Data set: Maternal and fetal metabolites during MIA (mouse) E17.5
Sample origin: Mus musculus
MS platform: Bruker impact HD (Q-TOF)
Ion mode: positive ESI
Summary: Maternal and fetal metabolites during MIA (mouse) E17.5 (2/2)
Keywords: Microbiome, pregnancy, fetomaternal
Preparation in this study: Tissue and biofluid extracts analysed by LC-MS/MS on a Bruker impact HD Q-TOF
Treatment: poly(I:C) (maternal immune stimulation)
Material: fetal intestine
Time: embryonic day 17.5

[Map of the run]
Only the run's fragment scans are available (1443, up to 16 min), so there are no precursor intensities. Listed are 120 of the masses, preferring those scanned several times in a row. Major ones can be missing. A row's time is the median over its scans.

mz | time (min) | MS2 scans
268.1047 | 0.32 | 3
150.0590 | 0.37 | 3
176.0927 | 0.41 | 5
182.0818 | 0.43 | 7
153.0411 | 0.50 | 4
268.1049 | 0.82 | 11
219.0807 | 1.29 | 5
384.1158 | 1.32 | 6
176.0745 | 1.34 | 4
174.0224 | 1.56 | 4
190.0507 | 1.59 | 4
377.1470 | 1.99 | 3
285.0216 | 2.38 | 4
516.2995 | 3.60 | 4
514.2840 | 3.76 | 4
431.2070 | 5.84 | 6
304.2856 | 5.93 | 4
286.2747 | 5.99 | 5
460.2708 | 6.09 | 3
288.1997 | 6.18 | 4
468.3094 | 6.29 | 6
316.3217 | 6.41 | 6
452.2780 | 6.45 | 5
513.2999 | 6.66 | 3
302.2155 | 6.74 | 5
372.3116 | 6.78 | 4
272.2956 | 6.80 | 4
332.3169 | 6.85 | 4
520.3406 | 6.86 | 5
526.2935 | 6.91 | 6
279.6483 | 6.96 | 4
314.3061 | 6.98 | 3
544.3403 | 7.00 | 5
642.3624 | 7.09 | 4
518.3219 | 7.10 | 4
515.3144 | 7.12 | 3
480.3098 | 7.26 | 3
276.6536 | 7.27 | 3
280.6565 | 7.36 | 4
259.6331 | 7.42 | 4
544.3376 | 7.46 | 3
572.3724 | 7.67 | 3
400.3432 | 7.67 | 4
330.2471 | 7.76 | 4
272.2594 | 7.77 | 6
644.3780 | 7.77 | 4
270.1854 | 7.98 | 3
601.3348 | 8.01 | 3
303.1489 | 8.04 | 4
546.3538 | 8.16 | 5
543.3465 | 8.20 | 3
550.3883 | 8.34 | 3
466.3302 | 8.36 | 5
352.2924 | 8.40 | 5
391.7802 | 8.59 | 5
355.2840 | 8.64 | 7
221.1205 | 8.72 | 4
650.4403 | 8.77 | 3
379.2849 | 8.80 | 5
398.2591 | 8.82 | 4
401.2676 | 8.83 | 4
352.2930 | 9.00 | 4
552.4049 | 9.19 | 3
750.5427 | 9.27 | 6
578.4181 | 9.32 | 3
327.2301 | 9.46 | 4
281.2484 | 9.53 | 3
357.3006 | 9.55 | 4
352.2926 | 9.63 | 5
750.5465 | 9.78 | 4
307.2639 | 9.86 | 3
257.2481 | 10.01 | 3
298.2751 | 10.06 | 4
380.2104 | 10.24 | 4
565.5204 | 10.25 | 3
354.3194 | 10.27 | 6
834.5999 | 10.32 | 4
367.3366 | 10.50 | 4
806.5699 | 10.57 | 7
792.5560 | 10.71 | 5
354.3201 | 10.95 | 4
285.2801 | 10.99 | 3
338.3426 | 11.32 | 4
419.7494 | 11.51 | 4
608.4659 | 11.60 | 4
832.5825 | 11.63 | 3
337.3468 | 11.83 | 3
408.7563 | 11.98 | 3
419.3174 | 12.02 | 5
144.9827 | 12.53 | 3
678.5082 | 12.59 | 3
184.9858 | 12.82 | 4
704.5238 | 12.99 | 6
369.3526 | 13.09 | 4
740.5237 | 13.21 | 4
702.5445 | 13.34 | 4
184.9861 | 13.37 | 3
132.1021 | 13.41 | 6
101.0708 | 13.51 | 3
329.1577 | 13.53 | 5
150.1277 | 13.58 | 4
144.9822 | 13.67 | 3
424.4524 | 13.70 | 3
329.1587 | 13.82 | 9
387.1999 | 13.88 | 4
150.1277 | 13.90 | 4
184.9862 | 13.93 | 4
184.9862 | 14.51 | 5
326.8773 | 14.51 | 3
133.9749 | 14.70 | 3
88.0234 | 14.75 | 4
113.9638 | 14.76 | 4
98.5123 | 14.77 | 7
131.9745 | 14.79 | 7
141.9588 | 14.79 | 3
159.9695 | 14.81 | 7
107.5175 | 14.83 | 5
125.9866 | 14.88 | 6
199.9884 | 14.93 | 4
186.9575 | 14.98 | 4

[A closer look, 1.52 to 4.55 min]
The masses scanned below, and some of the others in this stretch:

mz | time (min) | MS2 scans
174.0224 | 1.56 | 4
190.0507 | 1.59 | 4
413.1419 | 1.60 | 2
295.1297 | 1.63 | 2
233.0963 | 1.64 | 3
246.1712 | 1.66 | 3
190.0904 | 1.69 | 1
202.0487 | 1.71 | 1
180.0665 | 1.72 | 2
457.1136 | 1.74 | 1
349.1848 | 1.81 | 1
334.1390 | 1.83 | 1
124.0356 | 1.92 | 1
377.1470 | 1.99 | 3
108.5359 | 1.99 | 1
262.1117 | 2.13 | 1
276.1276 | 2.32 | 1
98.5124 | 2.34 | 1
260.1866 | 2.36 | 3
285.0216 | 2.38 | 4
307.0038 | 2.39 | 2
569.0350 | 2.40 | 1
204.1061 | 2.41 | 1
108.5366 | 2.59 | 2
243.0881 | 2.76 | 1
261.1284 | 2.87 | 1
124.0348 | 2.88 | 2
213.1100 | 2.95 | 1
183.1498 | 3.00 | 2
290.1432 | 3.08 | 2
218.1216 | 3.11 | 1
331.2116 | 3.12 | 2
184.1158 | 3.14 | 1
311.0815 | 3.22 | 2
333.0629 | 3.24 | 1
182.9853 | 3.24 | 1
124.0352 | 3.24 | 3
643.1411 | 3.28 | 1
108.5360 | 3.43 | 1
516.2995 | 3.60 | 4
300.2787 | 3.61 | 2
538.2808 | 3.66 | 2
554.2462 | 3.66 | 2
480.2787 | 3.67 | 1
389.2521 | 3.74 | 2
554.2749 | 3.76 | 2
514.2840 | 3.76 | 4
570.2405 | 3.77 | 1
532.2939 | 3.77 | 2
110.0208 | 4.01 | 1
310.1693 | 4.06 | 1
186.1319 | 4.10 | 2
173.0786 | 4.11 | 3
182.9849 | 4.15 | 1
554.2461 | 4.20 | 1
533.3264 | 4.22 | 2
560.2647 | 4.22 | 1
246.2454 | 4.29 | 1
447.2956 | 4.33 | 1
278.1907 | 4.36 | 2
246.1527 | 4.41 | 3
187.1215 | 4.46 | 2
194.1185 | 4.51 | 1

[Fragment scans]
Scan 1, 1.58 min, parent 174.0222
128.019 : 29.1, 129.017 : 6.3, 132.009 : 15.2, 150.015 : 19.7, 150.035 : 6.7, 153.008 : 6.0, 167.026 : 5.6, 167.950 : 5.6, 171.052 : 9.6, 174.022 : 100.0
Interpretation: Ion formula probably C6H8NO3S+. A better scan would help confirm this.

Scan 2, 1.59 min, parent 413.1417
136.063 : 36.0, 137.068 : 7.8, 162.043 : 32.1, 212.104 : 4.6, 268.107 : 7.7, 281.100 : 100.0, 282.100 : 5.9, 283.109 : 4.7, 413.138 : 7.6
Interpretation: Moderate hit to N6-Threonylcarbamoyladenosine, CC(O)C(NC(=O)Nc1ncnc2c1ncn2C1OC(CO)C(O)C1O)C(=O)O; C15H20N6O8 as [M+H]+. The formula is firmer than the structure.
Peak assignments:
- 413.138: precursor
- 282.100: C14H12N5O2+
- 281.100: C10H13N6O4+
- 162.043: C8H6N2O2+•
- 136.063: C5H6N5+

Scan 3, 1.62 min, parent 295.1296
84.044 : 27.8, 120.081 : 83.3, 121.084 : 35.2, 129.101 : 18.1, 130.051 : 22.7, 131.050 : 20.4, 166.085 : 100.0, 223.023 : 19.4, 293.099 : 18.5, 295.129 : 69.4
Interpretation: Composition C14H19N2O5+; not identified further.

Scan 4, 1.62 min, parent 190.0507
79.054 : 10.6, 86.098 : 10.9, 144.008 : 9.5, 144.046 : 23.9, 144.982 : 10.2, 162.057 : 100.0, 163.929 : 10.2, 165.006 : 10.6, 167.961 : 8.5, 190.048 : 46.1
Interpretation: Composition C10H8NO3+; not identified further. A better scan would help confirm this.

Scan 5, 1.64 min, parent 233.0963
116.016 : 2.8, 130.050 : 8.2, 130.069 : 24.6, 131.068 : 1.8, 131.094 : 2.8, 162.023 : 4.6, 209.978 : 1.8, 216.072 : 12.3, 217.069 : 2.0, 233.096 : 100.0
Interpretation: Composition C9H17N2O3S+; not identified further. A better scan would help confirm this.
Peak assignments:
- 233.096: precursor
- 162.023: C5H8NO3S+ (loss of C4H9N)
- 130.069: C6H12NS+
- 130.050: C5H8NO3+
- 116.016: C4H6NOS+

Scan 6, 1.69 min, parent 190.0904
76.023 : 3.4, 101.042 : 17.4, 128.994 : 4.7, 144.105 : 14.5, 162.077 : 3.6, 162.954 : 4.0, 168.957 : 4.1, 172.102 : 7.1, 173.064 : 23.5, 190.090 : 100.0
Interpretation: Likely formula C8H15NO2S ([M+H]+, ion C8H16NO2S+).

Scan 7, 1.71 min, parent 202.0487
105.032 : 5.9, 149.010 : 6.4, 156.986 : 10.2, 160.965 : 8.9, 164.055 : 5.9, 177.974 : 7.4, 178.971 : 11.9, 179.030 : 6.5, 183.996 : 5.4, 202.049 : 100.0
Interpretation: Ion formula probably C9H9NNaO3+. Another ion of the same compound would help confirm this.

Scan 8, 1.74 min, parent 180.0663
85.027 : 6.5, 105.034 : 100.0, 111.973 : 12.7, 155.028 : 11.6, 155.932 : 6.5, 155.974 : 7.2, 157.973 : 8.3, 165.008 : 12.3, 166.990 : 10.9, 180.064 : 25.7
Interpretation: Ion formula probably C9H10NO3+.
Peak assignments:
- 180.064: precursor
- 105.034: C7H5O+ (loss of C2H5NO2)

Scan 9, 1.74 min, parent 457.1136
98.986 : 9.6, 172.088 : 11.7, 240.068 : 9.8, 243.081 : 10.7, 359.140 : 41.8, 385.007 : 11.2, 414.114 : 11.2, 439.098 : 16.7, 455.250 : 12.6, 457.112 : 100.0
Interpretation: Ion formula probably C17H22N4O9P+.

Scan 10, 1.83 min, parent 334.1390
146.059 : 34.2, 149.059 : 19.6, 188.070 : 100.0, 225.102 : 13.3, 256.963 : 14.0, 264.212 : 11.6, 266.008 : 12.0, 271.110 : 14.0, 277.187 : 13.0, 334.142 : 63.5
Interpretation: Tentatively Golotimod, NC(CCC(=O)NC(Cc1c[nH]c2ccccc12)C(=O)O)C(=O)O or a related isomer (C16H19N3O5, [M+H]+).
Peak assignments:
- 334.142: precursor
- 225.102: C14H13N2O+
- 188.070: C11H10NO2+
- 149.059: C9H9O2+
Candidates for C16H19N3O5 [M+H]+, with the chance of each:
- Golotimod, NC(CCC(=O)NC(Cc1c[nH]c2ccccc12)C(=O)O)C(=O)O: 26%
- none of these: 74%

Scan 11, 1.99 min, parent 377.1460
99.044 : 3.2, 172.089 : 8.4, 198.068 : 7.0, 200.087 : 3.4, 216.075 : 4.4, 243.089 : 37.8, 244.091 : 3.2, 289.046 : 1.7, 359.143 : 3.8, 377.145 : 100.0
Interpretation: Riboflavin, Cc1cc2nc3c(=O)[nH]c(=O)nc-3n(CC(O)C(O)C(O)CO)c2cc1C or a close isomer (C17H20N4O6, [M+H]+). Class: Pteridines and derivatives.
Peak assignments:
- 377.145: precursor
- 289.046: C13H9N2O6+ (loss of C4H12N2)
- 243.089: C12H11N4O2+
- 216.075: C8H12N2O5+•
- 200.087: C4H14N3O6+
- 198.068: C13H10O2+•
- 172.089: C12H12O+•
- 99.044: C5H7O2+
Candidates for C17H20N4O6 [M+H]+, with the chance of each:
- Riboflavin, Cc1cc2nc3c(=O)[nH]c(=O)nc-3n(CC(O)C(O)C(O)CO)c2cc1C: 45%
- none of these: 55%

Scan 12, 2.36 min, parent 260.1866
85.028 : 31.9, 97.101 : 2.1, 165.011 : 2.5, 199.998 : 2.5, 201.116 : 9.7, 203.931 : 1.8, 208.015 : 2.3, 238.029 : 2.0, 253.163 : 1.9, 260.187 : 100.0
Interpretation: Composition C13H26NO4+; not identified further.
Peak assignments:
- 260.187: precursor
- 97.101: C7H13+
- 85.028: C4H5O2+

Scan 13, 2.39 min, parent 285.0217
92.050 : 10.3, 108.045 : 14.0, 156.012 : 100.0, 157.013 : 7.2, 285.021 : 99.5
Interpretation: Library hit: Sulfachloropyridazine; C10H9ClN4O2S; [M+H]+; Nc1ccc(S(=O)(=O)Nc2ccc(Cl)nn2)cc1. Ambiguous: Sulfaclozine (Nc1ccc(S(=O)(=O)Nc2cncc(Cl)n2)cc1) fits too.
Peak assignments:
- 285.021: precursor
- 156.012: C6H6NO2S+
- 108.045: C6H6NO+
- 92.050: C6H6N+

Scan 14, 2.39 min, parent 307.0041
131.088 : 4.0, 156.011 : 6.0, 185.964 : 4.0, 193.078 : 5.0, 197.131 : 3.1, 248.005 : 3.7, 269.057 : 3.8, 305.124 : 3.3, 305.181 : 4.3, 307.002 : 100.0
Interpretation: Elutes with scan 13, and the two masses fit one molecule, C10H9ClN4O2S, as [M+H]+ there and [M+Na]+ here. The ion is then C10H9ClN4NaO2S+.

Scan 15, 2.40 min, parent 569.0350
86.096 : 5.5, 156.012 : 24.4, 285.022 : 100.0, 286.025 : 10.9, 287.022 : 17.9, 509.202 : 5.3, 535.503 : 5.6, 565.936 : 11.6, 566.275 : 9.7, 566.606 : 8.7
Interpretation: Comes out with scan 13, and together they fit one molecule, C10H9ClN4O2S, as [M+H]+ there and [2M+H]+ here. That would make the ion C20H19Cl2N8O4S2+.
Peak assignments:
- 86.096: C5H12N+

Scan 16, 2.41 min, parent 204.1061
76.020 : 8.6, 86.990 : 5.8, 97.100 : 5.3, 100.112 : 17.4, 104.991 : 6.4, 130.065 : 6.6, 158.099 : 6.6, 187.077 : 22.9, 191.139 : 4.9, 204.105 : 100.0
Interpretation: Ion formula probably C9H18NO2S+.

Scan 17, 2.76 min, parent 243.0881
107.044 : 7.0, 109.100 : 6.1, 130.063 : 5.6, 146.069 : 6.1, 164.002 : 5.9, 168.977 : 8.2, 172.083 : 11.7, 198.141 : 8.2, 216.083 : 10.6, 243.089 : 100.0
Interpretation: Ion formula probably C12H11N4O2+.

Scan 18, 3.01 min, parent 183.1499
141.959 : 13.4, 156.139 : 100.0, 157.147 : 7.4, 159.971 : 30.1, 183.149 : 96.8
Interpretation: Likely formula C10H18N2O ([M+H]+, ion C10H19N2O+). A better scan would help confirm this.
Peak assignments:
- 183.149: precursor
- 156.139: C9H18NO+ (loss of HCN)

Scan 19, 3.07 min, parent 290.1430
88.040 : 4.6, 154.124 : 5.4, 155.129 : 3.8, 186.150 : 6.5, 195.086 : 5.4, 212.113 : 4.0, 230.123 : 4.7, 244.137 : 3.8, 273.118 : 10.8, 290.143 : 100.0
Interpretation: Neutral losses: NH3 to 273.118, CH2O2 to 244.137, C2H4O2 to 230.123. Low-mass fragments fit 154.124 C9H16NO+, 88.040 C3H6NO2+. Candidate ion formulas, none certain: C13H24NO4S+, score 0.30.

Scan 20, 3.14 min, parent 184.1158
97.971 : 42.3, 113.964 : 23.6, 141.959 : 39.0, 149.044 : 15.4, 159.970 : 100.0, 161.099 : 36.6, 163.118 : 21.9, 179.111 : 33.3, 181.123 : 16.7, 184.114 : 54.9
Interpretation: Unassigned.

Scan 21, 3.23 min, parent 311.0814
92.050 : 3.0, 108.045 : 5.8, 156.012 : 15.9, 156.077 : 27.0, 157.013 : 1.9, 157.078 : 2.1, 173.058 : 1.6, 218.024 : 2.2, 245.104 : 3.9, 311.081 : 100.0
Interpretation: Sulfadimethoxine, COc1cc(NS(=O)(=O)c2ccc(N)cc2)nc(OC)n1 or a close isomer (C12H14N4O4S, [M+H]+).
Peak assignments:
- 311.081: precursor
- 245.104: C12H13N4O2+ (loss of H2O2S)
- 218.024: C6H8N3O4S+ (loss of C6H7N)
- 156.077: C6H10N3O2+
- 156.012: C6H6NO2S+
- 108.045: C6H6NO+
- 92.050: C6H6N+
Candidates for C12H14N4O4S [M+H]+, with the chance of each:
- Sulfadimethoxine, COc1cc(NS(=O)(=O)c2ccc(N)cc2)nc(OC)n1: 40%
- sulphamoprine, COc1cc(OC)nc(NS(=O)(=O)c2ccc(N)cc2)n1: 9%
- Sulfadoxine, COc1ncnc(NS(=O)(=O)c2ccc(N)cc2)c1OC: 5%
- none of these: 46%

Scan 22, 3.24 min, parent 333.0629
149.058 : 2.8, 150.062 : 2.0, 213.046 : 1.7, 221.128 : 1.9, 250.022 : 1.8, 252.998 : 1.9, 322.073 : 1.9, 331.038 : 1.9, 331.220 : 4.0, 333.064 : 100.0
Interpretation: Elutes with scan 21, and the two masses fit one molecule, C12H14N4O4S, as [M+H]+ there and [M+Na]+ here. The ion is then C12H14N4NaO4S+.

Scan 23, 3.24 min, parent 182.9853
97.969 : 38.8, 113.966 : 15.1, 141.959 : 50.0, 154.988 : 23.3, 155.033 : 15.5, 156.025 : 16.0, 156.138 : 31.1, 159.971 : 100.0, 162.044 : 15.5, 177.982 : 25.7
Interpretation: Reads as inorganic or metal-containing ion.

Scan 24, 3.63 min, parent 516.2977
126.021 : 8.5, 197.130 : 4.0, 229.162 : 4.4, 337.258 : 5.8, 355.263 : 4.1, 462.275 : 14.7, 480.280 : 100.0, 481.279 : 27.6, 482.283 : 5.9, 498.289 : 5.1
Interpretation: Ion formula probably C26H46NO7S+. Another ion of the same compound would help confirm this.
Peak assignments:
- 498.289: C26H44NO6S+ (loss of H2O)
- 480.280: C26H42NO5S+ (loss of 2 H2O)
- 355.263: C24H35O2+
- 229.162: C13H25OS+
- 126.021: C2H8NO3S+

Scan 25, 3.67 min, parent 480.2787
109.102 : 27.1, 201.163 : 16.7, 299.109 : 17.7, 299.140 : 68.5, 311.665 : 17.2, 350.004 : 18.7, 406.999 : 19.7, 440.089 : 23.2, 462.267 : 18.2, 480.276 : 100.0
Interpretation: Composition C26H42NO5S+; not identified further. A better scan would help confirm this.

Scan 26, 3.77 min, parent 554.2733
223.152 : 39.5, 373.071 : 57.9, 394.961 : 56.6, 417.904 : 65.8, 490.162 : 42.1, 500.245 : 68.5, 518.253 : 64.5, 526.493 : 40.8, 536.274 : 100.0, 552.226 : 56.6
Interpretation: Ion formula probably C26H45NNaO8S+. A better scan would help confirm this.

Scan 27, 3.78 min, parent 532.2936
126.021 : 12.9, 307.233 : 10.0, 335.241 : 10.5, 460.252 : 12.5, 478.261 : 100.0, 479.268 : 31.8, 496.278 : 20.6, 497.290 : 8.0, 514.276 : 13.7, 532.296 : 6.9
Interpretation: Ion formula probably C26H46NO8S+. A better scan would help confirm this.
Peak assignments:
- 532.296: precursor
- 479.268: C23H43O8S+ (loss of C3H3N)
- 460.252: C26H38NO4S+
- 335.241: C21H35OS+
Candidates for C26H45NO8S [M+H]+, with the chance of each:
- CC(CCC(=O)NCCS(=O)(=O)O)C1CCC2(O)C3C(O)CC4CC(O)CC(O)C4(C)C3CCC12C: 18%
- CCC12CCC(O)CC1C(O)C(O)C1C3CCC(C(C)CCC(=O)NCCS(=O)(=O)O)C3C(O)CC12: 10%
- CC(CCC(=O)NCCS(=O)(=O)O)C1CCC2C3C(O)CC4C(O)C(O)CCC4(C)C3CC(O)C12C: 5%
- CC(CC(O)C(=O)NCCS(=O)(=O)O)C1CC(O)C2C3C(O)CC4CC(O)CCC4(C)C3CCC12C: 4%
- none of these: 63%

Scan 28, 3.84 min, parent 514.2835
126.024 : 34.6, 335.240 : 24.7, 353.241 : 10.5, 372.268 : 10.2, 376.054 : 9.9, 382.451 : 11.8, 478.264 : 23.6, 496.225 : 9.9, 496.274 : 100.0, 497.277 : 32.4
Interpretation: Likely formula C26H43NO7S ([M+H]+, ion C26H44NO7S+).
Peak assignments:
- 496.274: C26H42NO6S+ (loss of H2O)
- 478.264: C26H40NO5S+ (loss of 2 H2O)
- 372.268: C24H36O3+•
Candidates for C26H43NO7S [M+H]+, with the chance of each:
- 7-oxo-taurodeoxycholate, CC(CCC(=O)NCCS(=O)(=O)O)C1CCC2C3C(=O)CC4CC(O)CCC4(C)C3CC(O)C12C: 22%
- CC(CCC(=O)NCCS(=O)(=O)O)C1CCC2C3C(O)CC4CC(O)CCC4(C)C3CC(=O)C12C: 3%
- none of these: 75%

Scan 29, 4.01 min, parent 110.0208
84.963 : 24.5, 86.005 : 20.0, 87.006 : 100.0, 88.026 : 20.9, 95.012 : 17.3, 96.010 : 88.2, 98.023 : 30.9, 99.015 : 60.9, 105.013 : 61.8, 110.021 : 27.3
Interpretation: Unassigned.

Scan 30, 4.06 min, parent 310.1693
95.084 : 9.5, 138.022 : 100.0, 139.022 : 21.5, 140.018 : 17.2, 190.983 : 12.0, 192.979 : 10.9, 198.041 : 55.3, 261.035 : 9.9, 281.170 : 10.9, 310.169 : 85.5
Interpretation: Not annotated.

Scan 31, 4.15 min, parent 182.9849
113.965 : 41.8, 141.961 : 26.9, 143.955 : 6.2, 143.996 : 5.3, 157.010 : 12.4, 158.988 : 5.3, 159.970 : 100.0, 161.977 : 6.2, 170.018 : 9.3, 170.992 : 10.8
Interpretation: Reads as inorganic or metal-containing ion.

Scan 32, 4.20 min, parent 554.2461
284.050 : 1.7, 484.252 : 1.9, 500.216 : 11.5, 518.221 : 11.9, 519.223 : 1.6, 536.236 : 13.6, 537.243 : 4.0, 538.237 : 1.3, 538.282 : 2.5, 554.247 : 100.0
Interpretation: Neutral losses: H2O to 536.236, 3 H2O to 500.216.

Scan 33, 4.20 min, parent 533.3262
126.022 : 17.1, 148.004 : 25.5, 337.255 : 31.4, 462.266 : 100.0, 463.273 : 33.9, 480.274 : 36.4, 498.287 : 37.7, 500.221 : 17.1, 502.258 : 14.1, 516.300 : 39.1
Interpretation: [M+NH4]+ of C26H45NO7S; probably Taurocholic acid, CC(CCC(=O)NCCS(=O)(=O)O)C1CCC2C3C(O)CC4CC(O)CCC4(C)C3CC(O)C12C or a near isomer.
Peak assignments:
- 516.300: C26H46NO7S+ (loss of NH3)
- 498.287: C26H44NO6S+ (loss of H2O + NH3)
- 463.273: C23H43O7S+ (loss of C3H6N2)
- 126.022: C2H8NO3S+
Candidates for C26H45NO7S [M+NH4]+, with the chance of each:
- Taurocholic acid, CC(CCC(=O)NCCS(=O)(=O)O)C1CCC2C3C(O)CC4CC(O)CCC4(C)C3CC(O)C12C: 21%
- CC(CCC(=O)NCCS(=O)(=O)O)C1CCC2C3(O)CCC4CC(O)CCC4(C)C3CC(O)C12C: 9%
- CC(CCC(=O)NCCS(=O)(=O)O)C1CCC2C3C(O)CC4CC(O)CCC4(C)C3(O)CCC12C: 5%
- CC1CC(O)CC2CC(O)C3C(CC(O)C4(C)C(C(C)CCC(=O)NCCS(=O)(=O)O)CCC34)C12: 5%
- CC(CCC(=O)NCCS(=O)(=O)O)C1C(O)CC2C3C(O)CC4CC(O)CCC4(C)C3CCC21C: 4%
- none of these: 56%

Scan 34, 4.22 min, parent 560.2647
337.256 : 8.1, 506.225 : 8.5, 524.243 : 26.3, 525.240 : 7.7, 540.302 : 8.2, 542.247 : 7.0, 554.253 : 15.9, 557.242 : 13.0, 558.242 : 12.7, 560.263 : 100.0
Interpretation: Appears at about the same time as scan 33, and the two masses fit one molecule, C26H45NO7S, as [M+NH4]+ there and [M+2Na-H]+ here. From this scan alone: Neutral losses: 2 H2O to 524.243.

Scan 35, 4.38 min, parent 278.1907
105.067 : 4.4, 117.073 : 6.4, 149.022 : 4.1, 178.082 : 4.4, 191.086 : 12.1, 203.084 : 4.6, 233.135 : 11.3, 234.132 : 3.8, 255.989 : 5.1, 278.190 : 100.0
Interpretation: Composition C20H24N+; not identified further.

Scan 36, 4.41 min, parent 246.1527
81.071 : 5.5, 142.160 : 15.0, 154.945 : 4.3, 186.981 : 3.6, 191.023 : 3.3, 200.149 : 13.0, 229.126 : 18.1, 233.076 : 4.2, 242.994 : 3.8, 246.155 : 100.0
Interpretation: Neutral losses: NH3 to 229.126. Low-mass fragments fit 81.071 C6H9+.

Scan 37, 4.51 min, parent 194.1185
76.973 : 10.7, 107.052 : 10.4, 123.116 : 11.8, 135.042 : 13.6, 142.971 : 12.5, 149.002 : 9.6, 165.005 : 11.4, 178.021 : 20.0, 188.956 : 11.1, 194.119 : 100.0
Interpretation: Ion formula probably C11H16NO2+. A better scan would help confirm this.

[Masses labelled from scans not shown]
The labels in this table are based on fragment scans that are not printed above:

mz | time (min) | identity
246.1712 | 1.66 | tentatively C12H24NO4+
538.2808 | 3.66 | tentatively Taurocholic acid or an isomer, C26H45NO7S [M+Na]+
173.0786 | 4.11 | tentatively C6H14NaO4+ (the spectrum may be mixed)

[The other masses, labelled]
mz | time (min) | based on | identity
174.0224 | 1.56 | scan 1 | tentatively C6H8NO3S+
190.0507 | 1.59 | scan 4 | probably C10H8NO3+
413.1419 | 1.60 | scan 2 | tentatively N6-Threonylcarbamoyladenosine or an isomer, C15H20N6O8 [M+H]+
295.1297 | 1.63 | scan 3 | probably C14H19N2O5+
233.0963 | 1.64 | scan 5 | probably C9H17N2O3S+
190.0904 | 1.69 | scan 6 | probably C8H15NO2S [M+H]+
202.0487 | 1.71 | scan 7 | tentatively C9H9NNaO3+
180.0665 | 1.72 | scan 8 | tentatively C9H10NO3+
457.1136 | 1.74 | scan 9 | tentatively C17H22N4O9P+
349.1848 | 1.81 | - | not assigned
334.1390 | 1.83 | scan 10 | tentatively Golotimod or an isomer, C16H19N3O5 [M+H]+
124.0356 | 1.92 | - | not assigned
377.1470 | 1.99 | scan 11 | Riboflavin or an isomer, C17H20N4O6 [M+H]+
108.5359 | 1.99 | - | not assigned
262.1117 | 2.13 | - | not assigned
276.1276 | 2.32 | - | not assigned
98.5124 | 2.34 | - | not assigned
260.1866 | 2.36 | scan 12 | C13H26NO4+
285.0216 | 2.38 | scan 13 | putatively Sulfachloropyridazine or an isomer, C10H9ClN4O2S [M+H]+, often an added standard
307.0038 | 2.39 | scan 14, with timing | probably [M+Na]+ of the molecule that gives 285.0216 (putatively Sulfachloropyridazine or an isomer), often an added standard
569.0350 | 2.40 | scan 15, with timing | probably [2M+H]+ of the molecule that gives 285.0216 (putatively Sulfachloropyridazine or an isomer), often an added standard
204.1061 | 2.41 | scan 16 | tentatively C9H18NO2S+
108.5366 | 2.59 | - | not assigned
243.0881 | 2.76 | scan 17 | tentatively C12H11N4O2+
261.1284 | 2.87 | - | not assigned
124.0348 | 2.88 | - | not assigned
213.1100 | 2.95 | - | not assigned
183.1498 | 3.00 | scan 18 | probably C10H18N2O [M+H]+
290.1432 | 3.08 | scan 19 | not assigned
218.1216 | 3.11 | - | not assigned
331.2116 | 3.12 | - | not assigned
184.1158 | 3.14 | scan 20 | not assigned
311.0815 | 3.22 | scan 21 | Sulfadimethoxine or an isomer, C12H14N4O4S [M+H]+, often an added standard
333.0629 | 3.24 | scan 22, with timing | probably [M+Na]+ of the molecule that gives 311.0815 (Sulfadimethoxine or an isomer), often an added standard
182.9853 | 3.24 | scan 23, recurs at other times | probably an inorganic or metal-containing ion (perhaps background, or a peak's tail)
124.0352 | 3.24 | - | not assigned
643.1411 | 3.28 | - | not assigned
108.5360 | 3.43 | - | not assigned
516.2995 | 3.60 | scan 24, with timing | probably [M+H]+ of the molecule that gives 538.2808 (tentatively Taurocholic acid or an isomer)
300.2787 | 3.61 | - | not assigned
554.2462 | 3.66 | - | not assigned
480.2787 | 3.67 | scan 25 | probably C26H42NO5S+
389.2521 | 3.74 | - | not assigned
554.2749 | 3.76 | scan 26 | tentatively C26H45NNaO8S+
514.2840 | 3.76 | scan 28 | probably C26H43NO7S [M+H]+
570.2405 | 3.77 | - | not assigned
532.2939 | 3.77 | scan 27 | tentatively C26H46NO8S+
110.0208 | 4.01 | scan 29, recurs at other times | not assigned (perhaps background, or a peak's tail)
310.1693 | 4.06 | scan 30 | not assigned
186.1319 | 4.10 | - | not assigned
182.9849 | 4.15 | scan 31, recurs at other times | probably an inorganic or metal-containing ion (perhaps background, or a peak's tail)
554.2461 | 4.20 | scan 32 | not assigned
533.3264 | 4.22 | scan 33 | likely Taurocholic acid or an isomer, C26H45NO7S [M+NH4]+
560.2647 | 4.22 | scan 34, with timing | probably [M+2Na-H]+ of the molecule that gives 533.3264 (likely Taurocholic acid or an isomer)
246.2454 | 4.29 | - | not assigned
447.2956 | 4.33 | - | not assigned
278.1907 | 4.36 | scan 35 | probably C20H24N+
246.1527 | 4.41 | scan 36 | not assigned
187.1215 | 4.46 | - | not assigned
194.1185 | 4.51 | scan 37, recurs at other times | tentatively C11H16NO2+ (perhaps background, or a peak's tail)

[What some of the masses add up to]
- At 2.38 min, 3 masses probably come from one molecule, putatively Sulfachloropyridazine or an isomer (C10H9ClN4O2S), often an added standard: 285.0216 [M+H]+, 307.0038 [M+Na]+ and 569.0350 [2M+H]+.
- At 3.22 min, 2 masses probably come from one molecule, Sulfadimethoxine or an isomer (C12H14N4O4S), often an added standard: 311.0815 [M+H]+ and 333.0629 [M+Na]+.
- At 3.66 min, 2 masses probably come from one molecule, tentatively Taurocholic acid or an isomer (C26H45NO7S): 538.2808 [M+Na]+ and 516.2995 [M+H]+.
- At 4.22 min, 2 masses probably come from one molecule, likely Taurocholic acid or an isomer (C26H45NO7S): 533.3264 [M+NH4]+ and 560.2647 [M+2Na-H]+.